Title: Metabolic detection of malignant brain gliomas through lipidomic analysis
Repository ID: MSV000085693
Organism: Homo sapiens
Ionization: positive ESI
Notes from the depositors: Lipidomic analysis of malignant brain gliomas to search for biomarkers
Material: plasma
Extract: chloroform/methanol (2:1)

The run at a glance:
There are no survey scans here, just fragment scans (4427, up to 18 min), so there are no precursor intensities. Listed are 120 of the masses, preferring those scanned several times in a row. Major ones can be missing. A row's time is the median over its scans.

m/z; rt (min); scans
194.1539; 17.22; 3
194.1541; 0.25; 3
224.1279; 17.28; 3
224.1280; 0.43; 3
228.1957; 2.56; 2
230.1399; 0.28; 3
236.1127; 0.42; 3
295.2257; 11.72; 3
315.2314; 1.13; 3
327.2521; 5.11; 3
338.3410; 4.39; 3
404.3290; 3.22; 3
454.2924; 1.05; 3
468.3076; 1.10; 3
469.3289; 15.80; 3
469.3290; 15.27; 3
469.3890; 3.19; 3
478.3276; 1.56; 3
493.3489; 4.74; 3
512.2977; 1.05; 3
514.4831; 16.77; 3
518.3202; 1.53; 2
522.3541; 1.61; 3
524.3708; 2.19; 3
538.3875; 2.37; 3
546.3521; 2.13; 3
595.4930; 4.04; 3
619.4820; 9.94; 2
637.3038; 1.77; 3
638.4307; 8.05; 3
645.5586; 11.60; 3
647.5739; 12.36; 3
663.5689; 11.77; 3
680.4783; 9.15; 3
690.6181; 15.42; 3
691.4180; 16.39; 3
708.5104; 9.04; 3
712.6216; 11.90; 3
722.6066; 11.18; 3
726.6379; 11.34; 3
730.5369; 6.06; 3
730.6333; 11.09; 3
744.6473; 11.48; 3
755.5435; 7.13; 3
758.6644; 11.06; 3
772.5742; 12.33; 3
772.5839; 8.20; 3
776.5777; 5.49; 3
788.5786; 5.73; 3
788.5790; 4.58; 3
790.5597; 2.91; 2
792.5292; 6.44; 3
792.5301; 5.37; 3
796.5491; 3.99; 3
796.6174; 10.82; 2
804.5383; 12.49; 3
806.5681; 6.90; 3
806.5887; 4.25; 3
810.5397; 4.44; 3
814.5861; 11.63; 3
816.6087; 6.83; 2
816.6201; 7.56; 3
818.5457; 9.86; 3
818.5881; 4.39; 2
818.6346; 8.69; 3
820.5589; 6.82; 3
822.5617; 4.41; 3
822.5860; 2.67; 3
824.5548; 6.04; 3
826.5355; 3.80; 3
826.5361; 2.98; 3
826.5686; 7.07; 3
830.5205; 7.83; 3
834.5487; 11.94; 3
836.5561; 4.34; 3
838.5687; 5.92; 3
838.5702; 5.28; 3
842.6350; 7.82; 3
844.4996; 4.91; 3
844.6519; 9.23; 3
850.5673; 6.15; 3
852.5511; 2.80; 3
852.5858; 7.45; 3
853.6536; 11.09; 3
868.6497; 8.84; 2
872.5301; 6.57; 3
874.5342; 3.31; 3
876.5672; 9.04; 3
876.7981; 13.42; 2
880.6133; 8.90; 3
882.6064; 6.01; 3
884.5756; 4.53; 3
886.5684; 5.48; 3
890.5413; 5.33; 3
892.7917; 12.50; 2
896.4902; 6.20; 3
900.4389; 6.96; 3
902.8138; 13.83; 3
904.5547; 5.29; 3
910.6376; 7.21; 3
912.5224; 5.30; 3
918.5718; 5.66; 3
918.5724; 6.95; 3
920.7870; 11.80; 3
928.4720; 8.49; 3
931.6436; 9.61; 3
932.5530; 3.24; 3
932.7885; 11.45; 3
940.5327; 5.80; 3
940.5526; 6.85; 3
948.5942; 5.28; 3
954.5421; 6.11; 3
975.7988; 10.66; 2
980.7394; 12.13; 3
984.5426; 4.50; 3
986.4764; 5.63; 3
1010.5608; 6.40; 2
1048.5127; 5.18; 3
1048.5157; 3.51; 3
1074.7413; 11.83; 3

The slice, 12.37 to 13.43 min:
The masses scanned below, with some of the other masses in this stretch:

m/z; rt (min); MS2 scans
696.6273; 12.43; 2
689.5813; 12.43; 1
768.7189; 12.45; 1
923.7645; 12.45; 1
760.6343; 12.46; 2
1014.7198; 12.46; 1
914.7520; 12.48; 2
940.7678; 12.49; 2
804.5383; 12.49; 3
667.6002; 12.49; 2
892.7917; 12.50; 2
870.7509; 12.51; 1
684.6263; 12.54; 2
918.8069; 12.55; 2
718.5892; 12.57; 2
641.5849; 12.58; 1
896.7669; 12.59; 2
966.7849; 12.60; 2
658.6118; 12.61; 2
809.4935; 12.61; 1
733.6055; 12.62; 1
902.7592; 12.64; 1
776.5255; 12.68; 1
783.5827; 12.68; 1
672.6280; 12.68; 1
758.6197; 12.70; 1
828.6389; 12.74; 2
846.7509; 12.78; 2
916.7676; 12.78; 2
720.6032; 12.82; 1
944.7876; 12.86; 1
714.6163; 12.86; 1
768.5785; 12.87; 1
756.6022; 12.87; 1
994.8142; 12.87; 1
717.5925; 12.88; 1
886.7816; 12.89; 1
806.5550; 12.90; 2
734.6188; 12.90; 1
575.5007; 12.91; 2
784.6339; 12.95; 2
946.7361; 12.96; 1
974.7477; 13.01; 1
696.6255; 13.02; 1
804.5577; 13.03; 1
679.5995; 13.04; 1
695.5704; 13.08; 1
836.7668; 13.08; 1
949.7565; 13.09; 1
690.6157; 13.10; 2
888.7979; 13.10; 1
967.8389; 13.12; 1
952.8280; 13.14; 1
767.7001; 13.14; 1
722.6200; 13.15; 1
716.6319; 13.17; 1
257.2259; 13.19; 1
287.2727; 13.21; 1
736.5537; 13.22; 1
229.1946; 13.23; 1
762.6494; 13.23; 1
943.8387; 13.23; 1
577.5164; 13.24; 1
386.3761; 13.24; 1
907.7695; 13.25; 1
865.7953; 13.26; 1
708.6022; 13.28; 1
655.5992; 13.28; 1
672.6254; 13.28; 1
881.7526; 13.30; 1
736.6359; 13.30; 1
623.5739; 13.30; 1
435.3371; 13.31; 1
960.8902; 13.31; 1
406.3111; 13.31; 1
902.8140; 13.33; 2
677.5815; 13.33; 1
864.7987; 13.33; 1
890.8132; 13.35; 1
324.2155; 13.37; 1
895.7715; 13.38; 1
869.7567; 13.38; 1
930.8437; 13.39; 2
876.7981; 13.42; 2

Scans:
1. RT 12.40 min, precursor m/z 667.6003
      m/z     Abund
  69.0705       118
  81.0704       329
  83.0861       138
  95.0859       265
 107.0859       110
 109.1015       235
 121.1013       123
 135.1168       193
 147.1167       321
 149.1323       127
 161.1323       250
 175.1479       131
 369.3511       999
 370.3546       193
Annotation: Probably CE 18:1;O, C45H78O3, as [M+H]+.
Fragment ions:
69.0705 C5H9+
81.0704 C6H9+
83.0861 C6H11+
95.0859 C7H11+
107.0859 C8H11+
109.1015 C8H13+
121.1013 C9H13+
135.1168 C10H15+
147.1167 C11H15+
149.1323 C11H17+
161.1323 C12H17+
175.1479 C13H19+
369.3511 C27H45+

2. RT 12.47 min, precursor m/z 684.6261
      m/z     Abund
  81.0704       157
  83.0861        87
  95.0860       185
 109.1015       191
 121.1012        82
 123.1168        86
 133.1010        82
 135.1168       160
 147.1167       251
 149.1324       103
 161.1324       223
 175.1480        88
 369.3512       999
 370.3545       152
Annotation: Elutes with scan 1, and together they fit one molecule, C45H78O3, as [M+H]+ there and [M+NH4]+ here. So this ion is probably C45H82NO3+.
Fragment ions:
81.0704 C6H9+
83.0861 C6H11+
95.0860 C7H11+
109.1015 C8H13+
121.1012 C9H13+
123.1168 C9H15+
133.1010 C10H13+
135.1168 C10H15+
147.1167 C11H15+
149.1324 C11H17+
161.1324 C12H17+
175.1480 C13H19+
369.3512 C27H45+

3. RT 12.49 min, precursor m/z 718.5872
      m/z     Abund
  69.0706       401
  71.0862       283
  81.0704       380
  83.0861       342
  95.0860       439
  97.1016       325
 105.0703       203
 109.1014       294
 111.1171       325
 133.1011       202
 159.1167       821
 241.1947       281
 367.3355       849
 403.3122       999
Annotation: Candidate ion formulas, none certain: C44H81NO4P+, score 0.15. Fragments with one fitting formula: 159.1167 C12H15+, 133.1011 C10H13+, 111.1171 C8H15+, 109.1014 C8H13+, 105.0703 C8H9+, 97.1016 C7H13+, 95.0860 C7H11+, 83.0861 C6H11+, 81.0704 C6H9+, 71.0862 C5H11+, 69.0706 C5H9+.

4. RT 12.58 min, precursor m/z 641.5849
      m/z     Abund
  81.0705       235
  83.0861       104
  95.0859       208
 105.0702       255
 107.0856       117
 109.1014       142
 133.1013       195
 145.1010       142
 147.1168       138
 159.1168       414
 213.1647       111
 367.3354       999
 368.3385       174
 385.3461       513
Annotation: [M+H]+ of C43H76O3; a weak lead is CCCCCCCCCCCCCCCC(=O)OC1CCC2(C)C3CCC4(C)C(C(C)CCCC(C)C)CCC4C3CC3OC32C1 or something close to it. Class: Steroids and steroid derivatives.
Chance of each structure for C43H76O3 [M+H]+:
CCCCCCCCCCCCCCCC(=O)OC1CCC2(C)C3CCC4(C)C(C(C)CCCC(C)C)CCC4C3CC3OC32C1: 0.21
other: 0.79
Fragment ions:
81.0705 C6H9+
83.0861 C6H11+
95.0859 C7H11+
105.0702 C8H9+
107.0856 C8H11+
109.1014 C8H13+
133.1013 C10H13+
145.1010 C11H13+
147.1168 C11H15+
159.1168 C12H15+
213.1647 C16H21+
367.3354 C27H43+
385.3461 C27H45O+

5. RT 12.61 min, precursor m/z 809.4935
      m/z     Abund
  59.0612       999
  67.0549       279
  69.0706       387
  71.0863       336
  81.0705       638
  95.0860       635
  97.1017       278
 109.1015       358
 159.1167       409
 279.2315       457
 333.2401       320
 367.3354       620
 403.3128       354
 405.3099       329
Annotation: Fragments with one fitting formula: 109.1015 C8H13+, 97.1017 C7H13+, 95.0860 C7H11+, 81.0705 C6H9+, 71.0863 C5H11+, 69.0706 C5H9+, 67.0549 C5H7+, 59.0612 C2H7N2+.

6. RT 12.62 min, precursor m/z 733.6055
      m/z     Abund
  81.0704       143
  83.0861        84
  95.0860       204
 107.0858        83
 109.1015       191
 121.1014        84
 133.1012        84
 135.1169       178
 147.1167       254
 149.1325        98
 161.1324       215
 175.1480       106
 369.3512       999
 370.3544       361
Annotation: Candidate ion formulas, none certain: C44H81N2O6+, score 0.08. Fragments with one fitting formula: 161.1324 C12H17+, 149.1325 C11H17+, 147.1167 C11H15+, 135.1169 C10H15+, 133.1012 C10H13+, 121.1014 C9H13+, 109.1015 C8H13+, 107.0858 C8H11+, 95.0860 C7H11+, 83.0861 C6H11+, 81.0704 C6H9+.

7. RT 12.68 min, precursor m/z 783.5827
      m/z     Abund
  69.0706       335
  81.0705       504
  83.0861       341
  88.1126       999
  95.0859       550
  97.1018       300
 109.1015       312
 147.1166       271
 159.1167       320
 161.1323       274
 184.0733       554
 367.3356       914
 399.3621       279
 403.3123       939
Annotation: Fragments with one fitting formula: 159.1167 C12H15+, 109.1015 C8H13+, 97.1018 C7H13+, 95.0859 C7H11+, 88.1126 C5H14N+, 83.0861 C6H11+, 81.0705 C6H9+, 69.0706 C5H9+.

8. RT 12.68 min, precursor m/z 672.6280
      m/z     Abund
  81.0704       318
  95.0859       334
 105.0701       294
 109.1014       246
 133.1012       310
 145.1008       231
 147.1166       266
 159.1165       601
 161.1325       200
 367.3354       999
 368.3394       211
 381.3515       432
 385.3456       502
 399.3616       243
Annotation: Candidate ion formulas, none certain: C44H82NO3+, score 0.78. If C44H82NO3+: fragments: 399.3616 C28H47O+, 385.3456 C27H45O+, 367.3354 C27H43+, 161.1325 C12H17+, 159.1165 C12H15+, 147.1166 C11H15+, 145.1008 C11H13+, 133.1012 C10H13+, 109.1014 C8H13+, 105.0701 C8H9+, 95.0859 C7H11+, 81.0704 C6H9+.

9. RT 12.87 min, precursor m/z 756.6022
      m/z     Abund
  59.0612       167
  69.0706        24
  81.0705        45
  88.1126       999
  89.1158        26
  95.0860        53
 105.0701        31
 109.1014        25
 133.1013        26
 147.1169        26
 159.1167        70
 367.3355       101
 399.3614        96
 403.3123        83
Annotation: Fragments with one fitting formula: 159.1167 C12H15+, 95.0860 C7H11+, 88.1126 C5H14N+, 59.0612 C2H7N2+.

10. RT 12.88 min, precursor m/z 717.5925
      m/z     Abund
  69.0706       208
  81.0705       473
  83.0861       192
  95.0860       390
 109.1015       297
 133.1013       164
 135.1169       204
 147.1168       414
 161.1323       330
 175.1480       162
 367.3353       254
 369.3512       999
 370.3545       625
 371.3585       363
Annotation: Candidate ion formulas, none certain: C40H82N2O6P+, score 0.11. Fragments with one fitting formula: 147.1168 C11H15+, 135.1169 C10H15+, 133.1013 C10H13+, 109.1015 C8H13+, 95.0860 C7H11+, 83.0861 C6H11+, 81.0705 C6H9+, 69.0706 C5H9+.

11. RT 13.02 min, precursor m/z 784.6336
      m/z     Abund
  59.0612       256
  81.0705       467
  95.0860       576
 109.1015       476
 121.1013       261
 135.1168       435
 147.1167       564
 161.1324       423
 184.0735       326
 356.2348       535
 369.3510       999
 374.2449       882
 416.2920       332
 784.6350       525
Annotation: Fragments with one fitting formula: 161.1324 C12H17+, 147.1167 C11H15+, 135.1168 C10H15+, 121.1013 C9H13+, 109.1015 C8H13+, 95.0860 C7H11+, 81.0705 C6H9+, 59.0612 C2H7N2+.

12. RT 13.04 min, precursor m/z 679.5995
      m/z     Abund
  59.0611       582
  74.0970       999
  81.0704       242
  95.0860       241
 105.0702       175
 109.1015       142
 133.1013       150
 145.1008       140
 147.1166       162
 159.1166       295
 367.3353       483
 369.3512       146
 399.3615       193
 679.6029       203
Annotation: Ion formula C46H79O3+; adduct and structure open. This ion alone may not settle the call.
Fragment ions:
81.0704 C6H9+
95.0860 C7H11+
105.0702 C8H9+
109.1015 C8H13+
133.1013 C10H13+
145.1008 C11H13+
147.1166 C11H15+
159.1166 C12H15+
367.3353 C27H43+
369.3512 C27H45+
399.3615 C28H47O+
679.6029 C46H79O3+ (precursor)

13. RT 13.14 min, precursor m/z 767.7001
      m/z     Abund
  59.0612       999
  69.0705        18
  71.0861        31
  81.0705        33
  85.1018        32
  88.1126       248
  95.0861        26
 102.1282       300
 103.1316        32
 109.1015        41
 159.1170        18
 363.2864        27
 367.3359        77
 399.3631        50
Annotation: Fragments with one fitting formula: 102.1282 C6H16N+, 88.1126 C5H14N+, 59.0612 C2H7N2+.

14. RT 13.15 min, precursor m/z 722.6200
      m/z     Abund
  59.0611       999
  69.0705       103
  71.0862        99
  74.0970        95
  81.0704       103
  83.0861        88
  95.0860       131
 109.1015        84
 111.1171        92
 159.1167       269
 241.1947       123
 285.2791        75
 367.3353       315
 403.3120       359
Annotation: Fragments with one fitting formula: 111.1171 C8H15+, 109.1015 C8H13+, 95.0860 C7H11+, 83.0861 C6H11+, 81.0704 C6H9+, 74.0970 C4H12N+, 71.0862 C5H11+, 69.0705 C5H9+, 59.0611 C2H7N2+.

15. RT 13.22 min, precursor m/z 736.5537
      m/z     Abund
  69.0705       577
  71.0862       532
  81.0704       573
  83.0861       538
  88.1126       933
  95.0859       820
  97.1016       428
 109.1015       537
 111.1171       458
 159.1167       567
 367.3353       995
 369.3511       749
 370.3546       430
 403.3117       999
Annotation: Fragments with one fitting formula: 111.1171 C8H15+, 109.1015 C8H13+, 97.1016 C7H13+, 95.0859 C7H11+, 88.1126 C5H14N+, 83.0861 C6H11+, 81.0704 C6H9+, 71.0862 C5H11+, 69.0705 C5H9+.

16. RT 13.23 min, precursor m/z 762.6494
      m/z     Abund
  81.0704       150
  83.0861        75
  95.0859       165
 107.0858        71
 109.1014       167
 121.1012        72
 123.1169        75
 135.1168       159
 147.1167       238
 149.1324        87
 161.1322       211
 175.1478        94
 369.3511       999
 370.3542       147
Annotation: Fragments with one fitting formula: 149.1324 C11H17+, 147.1167 C11H15+, 135.1168 C10H15+, 123.1169 C9H15+, 121.1012 C9H13+, 109.1014 C8H13+, 107.0858 C8H11+, 95.0859 C7H11+, 83.0861 C6H11+, 81.0704 C6H9+.

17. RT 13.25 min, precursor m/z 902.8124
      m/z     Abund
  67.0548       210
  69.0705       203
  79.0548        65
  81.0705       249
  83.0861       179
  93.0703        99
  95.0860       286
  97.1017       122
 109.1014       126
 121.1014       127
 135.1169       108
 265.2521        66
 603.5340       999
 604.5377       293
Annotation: Level 3: TG 54:3 | C57H104O6 | [M+NH4]+.
Fragment ions:
67.0548 C5H7+
69.0705 C5H9+
79.0548 C6H7+
81.0705 C6H9+
83.0861 C6H11+
93.0703 C7H9+
95.0860 C7H11+
97.1017 C7H13+
109.1014 C8H13+
121.1014 C9H13+
135.1169 C10H15+
265.2521 C18H33O+
603.5340 C39H71O4+

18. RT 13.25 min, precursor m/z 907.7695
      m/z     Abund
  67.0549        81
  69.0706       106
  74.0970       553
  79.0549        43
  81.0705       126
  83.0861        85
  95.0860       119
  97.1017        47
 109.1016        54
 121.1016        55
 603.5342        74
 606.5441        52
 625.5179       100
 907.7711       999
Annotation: Elutes with scan 17, and together they fit one molecule, C57H104O6, as [M+NH4]+ there and [M+Na]+ here. The ion is then C57H104NaO6+.
Fragment ions:
67.0549 C5H7+
69.0706 C5H9+
79.0549 C6H7+
81.0705 C6H9+
83.0861 C6H11+
95.0860 C7H11+
97.1017 C7H13+
109.1016 C8H13+
121.1016 C9H13+
907.7711 C57H104NaO6+ (precursor)

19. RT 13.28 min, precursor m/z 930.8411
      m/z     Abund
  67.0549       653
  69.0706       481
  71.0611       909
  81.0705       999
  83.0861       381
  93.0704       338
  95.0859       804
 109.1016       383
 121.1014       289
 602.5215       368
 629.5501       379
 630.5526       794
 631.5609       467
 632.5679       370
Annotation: Best ion formula, uncertain: C59H110NO6+.

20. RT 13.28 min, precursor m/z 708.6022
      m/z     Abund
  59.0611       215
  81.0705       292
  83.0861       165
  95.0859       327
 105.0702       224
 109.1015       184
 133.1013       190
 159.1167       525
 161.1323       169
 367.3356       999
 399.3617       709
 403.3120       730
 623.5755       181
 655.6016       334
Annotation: Best ion formula, uncertain: C44H83ClNO3+.
Fragment ions:
81.0705 C6H9+
83.0861 C6H11+
95.0859 C7H11+
105.0702 C8H9+
109.1015 C8H13+
133.1013 C10H13+
159.1167 C12H15+
161.1323 C12H17+
367.3356 C27H43+

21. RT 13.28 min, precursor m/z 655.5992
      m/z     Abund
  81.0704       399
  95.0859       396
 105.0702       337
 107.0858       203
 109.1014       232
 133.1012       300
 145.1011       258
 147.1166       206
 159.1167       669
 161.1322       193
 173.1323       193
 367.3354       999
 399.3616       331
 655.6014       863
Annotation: Likely formula C44H78O3 ([M+H]+, ion C44H79O3+).
Fragment ions:
81.0704 C6H9+
95.0859 C7H11+
105.0702 C8H9+
107.0858 C8H11+
109.1014 C8H13+
133.1012 C10H13+
145.1011 C11H13+
147.1166 C11H15+
159.1167 C12H15+
161.1322 C12H17+
173.1323 C13H17+
367.3354 C27H43+
399.3616 C28H47O+
655.6014 C44H79O3+ (precursor)

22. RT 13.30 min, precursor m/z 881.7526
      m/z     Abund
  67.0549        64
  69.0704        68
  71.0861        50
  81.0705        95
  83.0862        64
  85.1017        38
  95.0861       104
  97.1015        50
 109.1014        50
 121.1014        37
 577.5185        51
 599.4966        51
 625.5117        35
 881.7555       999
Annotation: Likely formula C55H102O6 ([M+Na]+, ion C55H102NaO6+). Class: Glycerolipids.
Fragment ions:
67.0549 C5H7+
69.0704 C5H9+
71.0861 C5H11+
81.0705 C6H9+
83.0862 C6H11+
85.1017 C6H13+
95.0861 C7H11+
97.1015 C7H13+
109.1014 C8H13+
121.1014 C9H13+
881.7555 C55H102NaO6+ (precursor)

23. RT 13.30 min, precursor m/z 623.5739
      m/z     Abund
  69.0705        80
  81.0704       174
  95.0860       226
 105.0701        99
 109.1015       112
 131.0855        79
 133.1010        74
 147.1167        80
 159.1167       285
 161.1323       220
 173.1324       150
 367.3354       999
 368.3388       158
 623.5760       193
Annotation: Best ion formula, uncertain: C43H75O2+. Class: Steroids and steroid derivatives.
Chance of each structure:
CCCCCCCCCCCCCCCC(=O)OC1CCC2(C)C(=CC=C3C2CCC2(C)C3CCC2C(C)CCCC(C)C)C1 as [M+H]+: 0.17
CCCCCCCCCCCCCCCC(=O)OC1CCC2(C)C3CCC4(C)C(C(C)CCCC(C)C)CCC4C3CC3OC32C1 as [M+H-H2O]+: 0.04
other: 0.79
Fragment ions:
69.0705 C5H9+
81.0704 C6H9+
95.0860 C7H11+
105.0701 C8H9+
109.1015 C8H13+
131.0855 C10H11+
133.1010 C10H13+
147.1167 C11H15+
159.1167 C12H15+
161.1323 C12H17+
173.1324 C13H17+
367.3354 C27H43+
623.5760 C43H75O2+ (precursor)

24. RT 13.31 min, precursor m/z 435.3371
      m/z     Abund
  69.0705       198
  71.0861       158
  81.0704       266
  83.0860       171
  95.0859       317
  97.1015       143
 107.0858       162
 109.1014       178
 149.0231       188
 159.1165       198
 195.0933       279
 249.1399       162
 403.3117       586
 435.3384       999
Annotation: Candidate ion formulas, none certain: C29H43N2O+, score 0.43. Precursor loses CH4O to 403.3117. Fragments with one fitting formula: 109.1014 C8H13+, 107.0858 C8H11+, 97.1015 C7H13+, 95.0859 C7H11+, 83.0860 C6H11+, 81.0704 C6H9+, 71.0861 C5H11+, 69.0705 C5H9+.

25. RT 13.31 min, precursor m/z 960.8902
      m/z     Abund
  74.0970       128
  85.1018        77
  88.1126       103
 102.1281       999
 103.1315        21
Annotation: Best ion formula, uncertain: C61H118NO6+.
Fragment ions:
85.1018 C6H13+

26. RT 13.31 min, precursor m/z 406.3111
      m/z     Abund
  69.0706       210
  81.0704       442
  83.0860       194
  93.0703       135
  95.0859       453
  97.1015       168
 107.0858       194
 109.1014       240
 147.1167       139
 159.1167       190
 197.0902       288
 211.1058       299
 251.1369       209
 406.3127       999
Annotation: Fragments with one fitting formula: 159.1167 C12H15+, 147.1167 C11H15+, 109.1014 C8H13+, 107.0858 C8H11+, 97.1015 C7H13+, 95.0859 C7H11+, 93.0703 C7H9+, 83.0860 C6H11+, 81.0704 C6H9+, 69.0706 C5H9+.

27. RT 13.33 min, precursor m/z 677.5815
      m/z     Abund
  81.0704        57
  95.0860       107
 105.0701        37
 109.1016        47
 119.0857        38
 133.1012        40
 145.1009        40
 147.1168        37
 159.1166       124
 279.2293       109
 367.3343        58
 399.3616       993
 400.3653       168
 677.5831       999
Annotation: Elutes with scan 21, and the two masses fit one molecule, C44H78O3, as [M+H]+ there and [M+Na]+ here. That would make the ion C44H78NaO3+.
Fragment ions:
81.0704 C6H9+
95.0860 C7H11+
109.1016 C8H13+
133.1012 C10H13+
145.1009 C11H13+
159.1166 C12H15+
279.2293 C16H32NaO2+
677.5831 C44H78NaO3+ (precursor)

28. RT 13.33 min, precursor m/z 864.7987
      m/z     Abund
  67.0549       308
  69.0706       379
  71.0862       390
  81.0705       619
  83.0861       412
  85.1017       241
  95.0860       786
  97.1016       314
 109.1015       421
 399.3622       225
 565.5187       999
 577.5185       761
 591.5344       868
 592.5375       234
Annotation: Level 3: TG 51:1 | C54H102O6 | [M+NH4]+.
Fragment ions:
67.0549 C5H7+
69.0706 C5H9+
71.0862 C5H11+
81.0705 C6H9+
83.0861 C6H11+
85.1017 C6H13+
95.0860 C7H11+
97.1016 C7H13+
109.1015 C8H13+
399.3622 C28H47O+
565.5187 C36H69O4+
577.5185 C37H69O4+
591.5344 C38H71O4+

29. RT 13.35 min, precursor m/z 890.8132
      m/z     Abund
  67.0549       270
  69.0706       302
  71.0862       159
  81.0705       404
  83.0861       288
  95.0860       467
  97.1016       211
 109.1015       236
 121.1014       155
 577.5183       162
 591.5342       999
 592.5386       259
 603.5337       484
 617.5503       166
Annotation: triacylglycerol; TG 53:2; C56H104O6; [M+NH4]+.
Fragment ions:
67.0549 C5H7+
69.0706 C5H9+
71.0862 C5H11+
81.0705 C6H9+
83.0861 C6H11+
95.0860 C7H11+
97.1016 C7H13+
109.1015 C8H13+
121.1014 C9H13+
577.5183 C37H69O4+
591.5342 C38H71O4+
603.5337 C39H71O4+
617.5503 C40H73O4+

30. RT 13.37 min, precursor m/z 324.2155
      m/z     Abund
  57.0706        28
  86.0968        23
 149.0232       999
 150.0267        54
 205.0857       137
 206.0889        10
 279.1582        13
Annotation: [M+NH4]+ of C18H26O4; a weak lead is 2-O-(3-methylbutyl) 1-O-pentyl benzene-1,2-dicarboxylate, CCCCCOC(=O)c1ccccc1C(=O)OCCC(C)C or something close to it. Class: Benzene and substituted derivatives.
Fragment ions:
149.0232 C8H5O3+

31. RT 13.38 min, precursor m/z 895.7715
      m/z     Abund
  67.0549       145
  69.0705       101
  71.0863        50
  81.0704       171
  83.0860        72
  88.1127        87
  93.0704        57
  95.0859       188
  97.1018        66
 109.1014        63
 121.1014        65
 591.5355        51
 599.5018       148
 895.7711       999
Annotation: Comes out with scan 29, and together they fit one molecule, C56H104O6, as [M+NH4]+ there and [M+Na]+ here. So this ion is probably C56H104NaO6+.
Fragment ions:
67.0549 C5H7+
69.0705 C5H9+
71.0863 C5H11+
81.0704 C6H9+
83.0860 C6H11+
93.0704 C7H9+
95.0859 C7H11+
97.1018 C7H13+
109.1014 C8H13+
121.1014 C9H13+
895.7711 C56H104NaO6+ (precursor)

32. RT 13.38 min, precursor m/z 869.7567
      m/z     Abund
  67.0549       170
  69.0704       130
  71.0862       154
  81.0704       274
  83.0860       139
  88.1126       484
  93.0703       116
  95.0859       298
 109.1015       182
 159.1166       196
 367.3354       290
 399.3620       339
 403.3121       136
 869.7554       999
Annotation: Elutes with scan 28, and together they fit one molecule, C54H102O6, as [M+NH4]+ there and [M+Na]+ here. So this ion is probably C54H102NaO6+.
Fragment ions:
67.0549 C5H7+
69.0704 C5H9+
71.0862 C5H11+
81.0704 C6H9+
83.0860 C6H11+
93.0703 C7H9+
95.0859 C7H11+
109.1015 C8H13+
159.1166 C12H15+
869.7554 C54H102NaO6+ (precursor)

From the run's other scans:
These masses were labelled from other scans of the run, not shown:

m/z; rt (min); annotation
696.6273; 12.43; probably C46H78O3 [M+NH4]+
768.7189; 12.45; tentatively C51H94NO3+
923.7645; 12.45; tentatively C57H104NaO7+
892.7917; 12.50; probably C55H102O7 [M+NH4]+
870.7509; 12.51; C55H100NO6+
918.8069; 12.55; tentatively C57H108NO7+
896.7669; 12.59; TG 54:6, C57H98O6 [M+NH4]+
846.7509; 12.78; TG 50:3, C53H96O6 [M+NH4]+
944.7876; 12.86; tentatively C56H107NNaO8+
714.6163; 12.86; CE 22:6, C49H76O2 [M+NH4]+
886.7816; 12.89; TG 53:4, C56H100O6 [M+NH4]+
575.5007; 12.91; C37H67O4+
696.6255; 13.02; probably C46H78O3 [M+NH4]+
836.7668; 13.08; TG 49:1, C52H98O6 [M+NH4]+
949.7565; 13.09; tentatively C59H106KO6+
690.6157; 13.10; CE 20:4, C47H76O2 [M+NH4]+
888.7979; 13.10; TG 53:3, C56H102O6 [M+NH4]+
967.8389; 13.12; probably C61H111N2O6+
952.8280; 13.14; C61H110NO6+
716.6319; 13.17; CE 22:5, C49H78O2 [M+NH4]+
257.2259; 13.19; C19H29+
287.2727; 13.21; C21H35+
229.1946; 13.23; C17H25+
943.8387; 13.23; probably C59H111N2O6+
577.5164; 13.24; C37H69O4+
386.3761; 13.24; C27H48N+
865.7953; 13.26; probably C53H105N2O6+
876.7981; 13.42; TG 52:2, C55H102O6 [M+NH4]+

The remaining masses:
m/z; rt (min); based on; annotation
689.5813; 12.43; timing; probably [M+Na]+ of the molecule that gives 667.6002 (likely CE 18:1;O)
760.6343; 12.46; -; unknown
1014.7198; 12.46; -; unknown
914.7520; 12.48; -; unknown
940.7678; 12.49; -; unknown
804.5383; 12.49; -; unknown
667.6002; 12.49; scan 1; likely CE 18:1;O, C45H78O3 [M+H]+
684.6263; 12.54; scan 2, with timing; probably [M+NH4]+ of the molecule that gives 667.6002 (likely CE 18:1;O)
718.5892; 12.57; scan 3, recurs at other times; unknown (perhaps background, or a peak's tail)
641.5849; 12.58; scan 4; tentatively CCCCCCCCCCCCCCCC(=O)OC1CCC2(C)C3CCC4(C)C(C(C)CCCC(C)C)CCC4C3CC3OC32C1 or an isomer, C43H76O3 [M+H]+
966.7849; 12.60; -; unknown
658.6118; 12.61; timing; probably [M+NH4]+ of the molecule that gives 641.5849 (C43H76O3)
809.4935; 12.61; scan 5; unknown
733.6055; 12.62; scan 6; unknown
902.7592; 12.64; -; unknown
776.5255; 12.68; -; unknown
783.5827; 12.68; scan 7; unknown
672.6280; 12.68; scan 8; unknown
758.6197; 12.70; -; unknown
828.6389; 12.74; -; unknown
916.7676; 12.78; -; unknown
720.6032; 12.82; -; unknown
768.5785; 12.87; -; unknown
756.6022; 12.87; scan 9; unknown
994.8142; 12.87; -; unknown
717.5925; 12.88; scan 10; unknown
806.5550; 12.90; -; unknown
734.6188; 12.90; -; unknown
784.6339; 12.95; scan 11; unknown
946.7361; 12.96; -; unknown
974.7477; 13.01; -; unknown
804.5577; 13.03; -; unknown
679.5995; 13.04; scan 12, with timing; probably [M+H]+ of the molecule that gives 696.6255 (C46H78O3)
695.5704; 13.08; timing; probably [M+Na]+ of the molecule that gives 690.6157 (CE 20:4)
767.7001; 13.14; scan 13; unknown
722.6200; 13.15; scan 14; unknown
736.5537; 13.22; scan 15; unknown
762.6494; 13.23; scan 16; unknown
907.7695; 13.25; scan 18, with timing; probably [M+Na]+ of the molecule that gives 902.8140 (TG 54:3)
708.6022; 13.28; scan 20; tentatively C44H83ClNO3+
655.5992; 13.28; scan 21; probably C44H78O3 [M+H]+
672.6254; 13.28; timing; probably [M+NH4]+ of the molecule that gives 655.5992 (C44H78O3)
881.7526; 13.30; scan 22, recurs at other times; probably C55H102O6 [M+Na]+ (perhaps background, or a peak's tail)
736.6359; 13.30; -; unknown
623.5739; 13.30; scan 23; tentatively C43H75O2+
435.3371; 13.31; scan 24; unknown
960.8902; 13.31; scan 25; tentatively C61H118NO6+
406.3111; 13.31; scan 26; unknown
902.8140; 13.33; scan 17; TG 54:3, C57H104O6 [M+NH4]+
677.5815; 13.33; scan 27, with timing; probably [M+Na]+ of the molecule that gives 655.5992 (C44H78O3)
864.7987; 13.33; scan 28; TG 51:1, C54H102O6 [M+NH4]+
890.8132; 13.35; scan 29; TG 53:2, C56H104O6 [M+NH4]+
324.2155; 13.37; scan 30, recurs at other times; tentatively 2-O-(3-methylbutyl) 1-O-pentyl benzene-1,2-dicarboxylate or an isomer, C18H26O4 [M+NH4]+, usually a lab contaminant (perhaps background, or a peak's tail)
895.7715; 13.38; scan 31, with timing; probably [M+Na]+ of the molecule that gives 890.8132 (TG 53:2)
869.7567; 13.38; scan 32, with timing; probably [M+Na]+ of the molecule that gives 864.7987 (TG 51:1)
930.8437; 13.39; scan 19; perhaps an isotope peak of C59H110NO6+

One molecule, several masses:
- At 12.49 min, 3 masses probably come from one molecule, likely CE 18:1;O (C45H78O3): 667.6002 [M+H]+, 689.5813 [M+Na]+ and 684.6263 [M+NH4]+.
- At 12.58 min, 2 masses probably come from one molecule, tentatively CCCCCCCCCCCCCCCC(=O)OC1CCC2(C)C3CCC4(C)C(C(C)CCCC(C)C)CCC4C3CC3OC32C1 or an isomer (C43H76O3): 641.5849 [M+H]+ and 658.6118 [M+NH4]+.
- At 13.02 min, 2 masses probably come from one molecule, C46H78O3: 696.6255 [M+NH4]+ and 679.5995 [M+H]+.
- At 13.10 min, 2 masses probably come from one molecule, CE 20:4 (C47H76O2): 690.6157 [M+NH4]+ and 695.5704 [M+Na]+.
- At 13.28 min, 3 masses probably come from one molecule, C44H78O3: 655.5992 [M+H]+, 677.5815 [M+Na]+ and 672.6254 [M+NH4]+.
- At 13.33 min, 2 masses probably come from one molecule, TG 54:3 (C57H104O6): 902.8140 [M+NH4]+ and 907.7695 [M+Na]+.
- At 13.33 min, 2 masses probably come from one molecule, TG 51:1 (C54H102O6): 864.7987 [M+NH4]+ and 869.7567 [M+Na]+.
- At 13.35 min, 2 masses probably come from one molecule, TG 53:2 (C56H104O6): 890.8132 [M+NH4]+ and 895.7715 [M+Na]+.